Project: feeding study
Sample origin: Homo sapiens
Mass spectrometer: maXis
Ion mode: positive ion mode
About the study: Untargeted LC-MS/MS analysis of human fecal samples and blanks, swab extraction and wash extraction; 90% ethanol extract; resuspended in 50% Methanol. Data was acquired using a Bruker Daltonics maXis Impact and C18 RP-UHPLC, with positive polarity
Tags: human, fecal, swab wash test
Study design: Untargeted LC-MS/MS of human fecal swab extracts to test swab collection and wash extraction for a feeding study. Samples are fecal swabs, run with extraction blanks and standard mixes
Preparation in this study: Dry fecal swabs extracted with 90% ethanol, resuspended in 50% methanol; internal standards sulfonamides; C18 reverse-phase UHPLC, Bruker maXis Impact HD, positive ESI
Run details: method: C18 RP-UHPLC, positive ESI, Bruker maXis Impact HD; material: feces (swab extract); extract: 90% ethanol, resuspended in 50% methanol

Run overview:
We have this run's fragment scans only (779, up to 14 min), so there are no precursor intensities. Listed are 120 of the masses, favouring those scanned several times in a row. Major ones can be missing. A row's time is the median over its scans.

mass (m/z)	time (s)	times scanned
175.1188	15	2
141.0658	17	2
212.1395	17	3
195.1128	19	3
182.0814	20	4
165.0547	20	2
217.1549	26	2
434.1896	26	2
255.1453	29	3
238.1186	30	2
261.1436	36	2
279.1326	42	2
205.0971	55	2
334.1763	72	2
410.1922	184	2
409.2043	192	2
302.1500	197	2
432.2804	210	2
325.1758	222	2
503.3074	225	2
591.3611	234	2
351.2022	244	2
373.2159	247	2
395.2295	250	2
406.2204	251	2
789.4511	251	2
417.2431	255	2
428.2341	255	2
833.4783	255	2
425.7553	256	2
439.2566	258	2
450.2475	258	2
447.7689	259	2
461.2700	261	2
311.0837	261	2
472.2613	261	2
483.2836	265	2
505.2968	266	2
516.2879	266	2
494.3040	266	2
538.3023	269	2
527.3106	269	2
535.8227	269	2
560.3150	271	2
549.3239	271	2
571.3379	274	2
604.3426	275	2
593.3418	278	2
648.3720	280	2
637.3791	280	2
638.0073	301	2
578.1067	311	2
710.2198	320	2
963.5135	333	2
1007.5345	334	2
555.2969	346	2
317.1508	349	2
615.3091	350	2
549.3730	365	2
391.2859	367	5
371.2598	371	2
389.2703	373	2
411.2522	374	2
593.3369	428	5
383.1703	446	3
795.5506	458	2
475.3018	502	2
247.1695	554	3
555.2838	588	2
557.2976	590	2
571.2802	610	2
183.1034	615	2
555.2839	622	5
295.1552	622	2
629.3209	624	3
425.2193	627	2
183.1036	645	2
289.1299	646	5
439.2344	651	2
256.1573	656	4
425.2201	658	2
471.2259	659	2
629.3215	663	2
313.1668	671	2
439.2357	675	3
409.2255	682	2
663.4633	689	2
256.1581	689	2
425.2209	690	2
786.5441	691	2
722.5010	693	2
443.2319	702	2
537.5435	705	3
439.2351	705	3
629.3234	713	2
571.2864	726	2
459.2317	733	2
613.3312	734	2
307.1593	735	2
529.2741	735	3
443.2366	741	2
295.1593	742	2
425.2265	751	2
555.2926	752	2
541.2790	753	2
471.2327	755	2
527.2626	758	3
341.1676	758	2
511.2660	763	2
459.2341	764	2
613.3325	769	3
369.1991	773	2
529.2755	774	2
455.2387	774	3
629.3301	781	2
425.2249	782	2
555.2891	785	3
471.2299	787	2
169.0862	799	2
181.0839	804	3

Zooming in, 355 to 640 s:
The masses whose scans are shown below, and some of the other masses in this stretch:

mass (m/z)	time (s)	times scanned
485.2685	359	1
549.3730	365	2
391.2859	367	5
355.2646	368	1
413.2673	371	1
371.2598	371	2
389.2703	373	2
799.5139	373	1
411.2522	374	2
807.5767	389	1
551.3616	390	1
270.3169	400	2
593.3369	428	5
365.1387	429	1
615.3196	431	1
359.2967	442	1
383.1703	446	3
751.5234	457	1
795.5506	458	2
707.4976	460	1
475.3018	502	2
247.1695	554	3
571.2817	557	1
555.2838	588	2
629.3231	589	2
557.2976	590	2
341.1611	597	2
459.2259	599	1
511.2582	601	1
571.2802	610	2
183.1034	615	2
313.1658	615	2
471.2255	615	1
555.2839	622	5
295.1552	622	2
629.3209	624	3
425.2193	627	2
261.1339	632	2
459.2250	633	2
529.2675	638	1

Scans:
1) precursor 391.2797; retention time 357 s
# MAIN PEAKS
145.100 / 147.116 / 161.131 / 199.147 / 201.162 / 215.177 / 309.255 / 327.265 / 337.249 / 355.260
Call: Formula candidates: C19H39N2O6+, score 0.24. Losses from the precursor: 2 H2O to 355.260, 3 H2O to 337.249, CH2O2 + H2O to 327.265.

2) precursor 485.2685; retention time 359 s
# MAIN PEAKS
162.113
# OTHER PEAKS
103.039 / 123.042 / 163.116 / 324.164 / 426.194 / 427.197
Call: Best ion formula, uncertain: C27H42KO5+. Another ion of the same compound would help confirm this. Much of the strong signal is not assigned to this ion.

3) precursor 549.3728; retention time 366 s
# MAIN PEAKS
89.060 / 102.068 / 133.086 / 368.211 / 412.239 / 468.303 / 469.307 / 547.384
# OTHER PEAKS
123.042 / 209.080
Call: Small ions: 89.060 C4H9O2+. Often a marker: 89.060 (polyethylene glycol unit); isomers are possible.

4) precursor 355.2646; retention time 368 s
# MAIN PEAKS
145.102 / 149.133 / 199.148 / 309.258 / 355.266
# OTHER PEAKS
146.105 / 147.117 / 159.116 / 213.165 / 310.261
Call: Composition C24H35O2+; not identified further. (p = 1.00). Class: Steroids and steroid derivatives. Possibly formed in the source.
Annotated peaks: 145.102 C11H13+ | 147.117 C11H15+ | 149.133 C11H17+ | 159.116 C12H15+ | 199.148 C15H19+ | 213.165 C16H21+ | 309.258 C23H33+ loss of CH2O2 | 355.266 C24H35O2+ precursor

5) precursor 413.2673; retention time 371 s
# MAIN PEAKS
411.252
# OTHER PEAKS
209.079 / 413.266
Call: Best ion formula, uncertain: C24H38NaO4+.

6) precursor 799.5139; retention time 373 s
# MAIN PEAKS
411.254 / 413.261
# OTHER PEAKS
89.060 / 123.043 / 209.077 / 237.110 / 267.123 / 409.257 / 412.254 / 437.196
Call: Best ion formula, uncertain: C48H72NaO8+. A better scan would help confirm this. (p = 0.80).
Annotated peaks: 123.043 C5H8NaO2+ | 237.110 C11H18NaO4+

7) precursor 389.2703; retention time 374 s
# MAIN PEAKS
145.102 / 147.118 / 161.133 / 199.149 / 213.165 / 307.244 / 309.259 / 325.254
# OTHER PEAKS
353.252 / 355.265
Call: Composition C24H37O4+; not identified further. (p = 1.00). Class: Steroids and steroid derivatives.
Annotated peaks: 145.102 C11H13+ | 147.118 C11H15+ | 161.133 C12H17+ | 199.149 C15H19+ | 213.165 C16H21+ | 307.244 C23H31+ | 309.259 C23H33+ loss of CH4O4 | 325.254 C23H33O+ loss of CH2O2 + H2O | 353.252 C24H33O2+ loss of 2 H2O

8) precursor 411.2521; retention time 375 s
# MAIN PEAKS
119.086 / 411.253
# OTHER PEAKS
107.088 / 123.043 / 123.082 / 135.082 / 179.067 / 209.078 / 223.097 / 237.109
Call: C24H36NaO4+; most likely C24H36O4 as [M+Na]+. No structure assigned. (p = 0.92). Class: Steroids and steroid derivatives. A better scan would help confirm this.
Annotated peaks: 119.086 C9H11+ | 123.082 C8H11O+ | 135.082 C9H11O+ | 209.078 C9H14NaO4+ | 237.109 C11H18NaO4+ | 411.253 C24H36NaO4+ precursor
Structure candidates for C24H36O4 [M+Na]+, most likely first: 3,12-Diketocholanic acid, CC(CCC(=O)O)C1CCC2C3CCC4CC(=O)CCC4(C)C3CC(=O)C12C (40%) | 7alpha-hydroxy-3-oxochol-4-en-24-oate, CC(CCC(=O)O)C1CCC2C3C(O)CC4=CC(=O)CCC4(C)C3CCC12C (20%) | 3,6-Diketocholanic acid, CC(CCC(=O)O)C1CCC2C3CC(=O)C4CC(=O)CCC4(C)C3CCC12C (7%) | other (33%)

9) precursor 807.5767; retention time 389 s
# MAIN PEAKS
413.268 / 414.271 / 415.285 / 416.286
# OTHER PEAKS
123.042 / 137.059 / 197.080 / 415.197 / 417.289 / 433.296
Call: Composition C48H80NaO8+; not identified further. (p = 1.00). Class: Steroids and steroid derivatives.
Annotated peaks: 123.042 C5H8NaO2+ | 197.080 C8H14NaO4+

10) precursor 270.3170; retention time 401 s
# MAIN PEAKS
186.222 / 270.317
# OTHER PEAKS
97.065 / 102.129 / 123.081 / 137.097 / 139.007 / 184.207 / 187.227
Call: Composition C18H40N+; not identified further. (p = 0.96). Class: Organonitrogen compounds. A better scan would help confirm this.
Annotated peaks: 102.129 C6H16N+ | 184.207 C12H26N+ loss of C6H14 | 186.222 C12H28N+ loss of C6H12 | 270.317 C18H40N+ precursor

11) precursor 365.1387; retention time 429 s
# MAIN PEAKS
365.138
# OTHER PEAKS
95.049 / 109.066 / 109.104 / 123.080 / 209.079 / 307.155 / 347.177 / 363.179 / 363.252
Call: Best ion formula, uncertain: C20H22NaO5+. A better scan would help confirm this. (p = 0.74).
Annotated peaks: 95.049 C6H7O+ | 109.066 C7H9O+ | 123.080 C8H11O+ | 209.079 C9H14NaO4+ | 365.138 C20H22NaO5+ precursor

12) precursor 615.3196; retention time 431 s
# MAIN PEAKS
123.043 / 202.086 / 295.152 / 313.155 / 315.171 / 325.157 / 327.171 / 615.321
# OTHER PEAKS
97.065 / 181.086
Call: C33H44N4NaO6+; most likely C33H44N4O6 as [M+Na]+. No structure assigned. Another ion of the same compound would help confirm this. (p = 0.91).
Annotated peaks: 97.065 C6H9O+ | 181.086 C10H13O3+

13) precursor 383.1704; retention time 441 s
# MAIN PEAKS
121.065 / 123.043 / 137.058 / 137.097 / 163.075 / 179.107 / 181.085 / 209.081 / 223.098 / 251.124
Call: Best ion formula, uncertain: C19H27O8+. A better scan would help confirm this. (p = 0.78).
Annotated peaks: 121.065 C8H9O+ | 137.097 C9H13O+ | 163.075 C10H11O2+ | 179.107 C11H15O2+ | 181.085 C10H13O3+ | 209.081 C11H13O4+ | 223.098 C12H15O4+

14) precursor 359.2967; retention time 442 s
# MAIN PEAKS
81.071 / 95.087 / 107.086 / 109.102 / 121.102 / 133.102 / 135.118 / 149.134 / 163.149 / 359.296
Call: Lithocholic acid, C24H40O3, [M+H-H2O]+, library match (level 2). SMILES CC(CCC(=O)O)C1CCC2C3CCC4CC(O)CCC4(C)C3CCC12C. (Lipids and lipid-like molecules / Steroids and steroid derivatives).
Annotated peaks: 81.071 C6H9+ | 95.087 C7H11+ | 107.086 C8H11+ | 109.102 C8H13+ | 121.102 C9H13+ | 133.102 C10H13+ | 135.118 C10H15+ | 149.134 C11H17+ | 163.149 C12H19+ | 359.296 C24H39O2+ precursor

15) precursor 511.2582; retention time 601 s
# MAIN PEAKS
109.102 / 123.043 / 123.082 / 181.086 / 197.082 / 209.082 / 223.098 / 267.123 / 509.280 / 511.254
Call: Small ions: 109.102 C8H13+.

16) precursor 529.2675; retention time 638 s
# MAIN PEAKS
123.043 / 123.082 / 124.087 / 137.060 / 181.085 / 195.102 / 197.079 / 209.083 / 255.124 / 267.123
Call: Formula candidates: C26H41O11+, score 0.34.

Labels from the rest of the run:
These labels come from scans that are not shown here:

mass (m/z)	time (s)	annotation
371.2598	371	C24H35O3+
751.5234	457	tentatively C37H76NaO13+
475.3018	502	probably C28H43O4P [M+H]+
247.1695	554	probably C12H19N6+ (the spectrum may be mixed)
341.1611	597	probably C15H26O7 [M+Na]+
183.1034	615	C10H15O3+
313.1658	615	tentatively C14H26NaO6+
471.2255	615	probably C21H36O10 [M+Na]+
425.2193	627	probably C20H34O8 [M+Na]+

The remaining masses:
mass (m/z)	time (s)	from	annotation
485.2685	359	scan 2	tentatively C27H42KO5+ (the spectrum may be mixed)
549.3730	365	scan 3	unassigned
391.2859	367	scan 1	unassigned
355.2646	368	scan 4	C24H35O2+
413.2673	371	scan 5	tentatively C24H38NaO4+
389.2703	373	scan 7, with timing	probably [M+H]+ of the molecule that gives 411.2522 (C24H36O4)
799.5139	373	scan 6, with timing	probably [2M+Na]+ of the molecule that gives 411.2522 (C24H36O4)
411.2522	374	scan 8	probably C24H36O4 [M+Na]+
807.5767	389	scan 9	C48H80NaO8+
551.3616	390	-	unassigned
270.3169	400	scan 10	probably C18H40N+
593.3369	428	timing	probably [M+H]+ of the molecule that gives 615.3196 (C33H44N4O6)
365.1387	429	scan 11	tentatively C20H22NaO5+
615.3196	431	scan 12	probably C33H44N4O6 [M+Na]+
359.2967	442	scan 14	putatively Lithocholic acid, C24H40O3 [M+H-H2O]+
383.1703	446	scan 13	tentatively C19H27O8+
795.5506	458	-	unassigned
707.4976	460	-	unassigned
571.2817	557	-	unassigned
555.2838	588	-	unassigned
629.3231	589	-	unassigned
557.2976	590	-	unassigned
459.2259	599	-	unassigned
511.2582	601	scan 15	unassigned
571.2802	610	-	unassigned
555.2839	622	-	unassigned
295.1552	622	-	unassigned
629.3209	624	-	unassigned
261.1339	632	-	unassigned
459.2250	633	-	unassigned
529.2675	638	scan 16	unassigned

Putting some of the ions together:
- At 374 s, 3 masses probably come from one molecule, C24H36O4: 411.2522 [M+Na]+, 389.2703 [M+H]+ and 799.5139 [2M+Na]+.
- At 431 s, 2 masses probably come from one molecule, C33H44N4O6: 615.3196 [M+Na]+ and 593.3369 [M+H]+.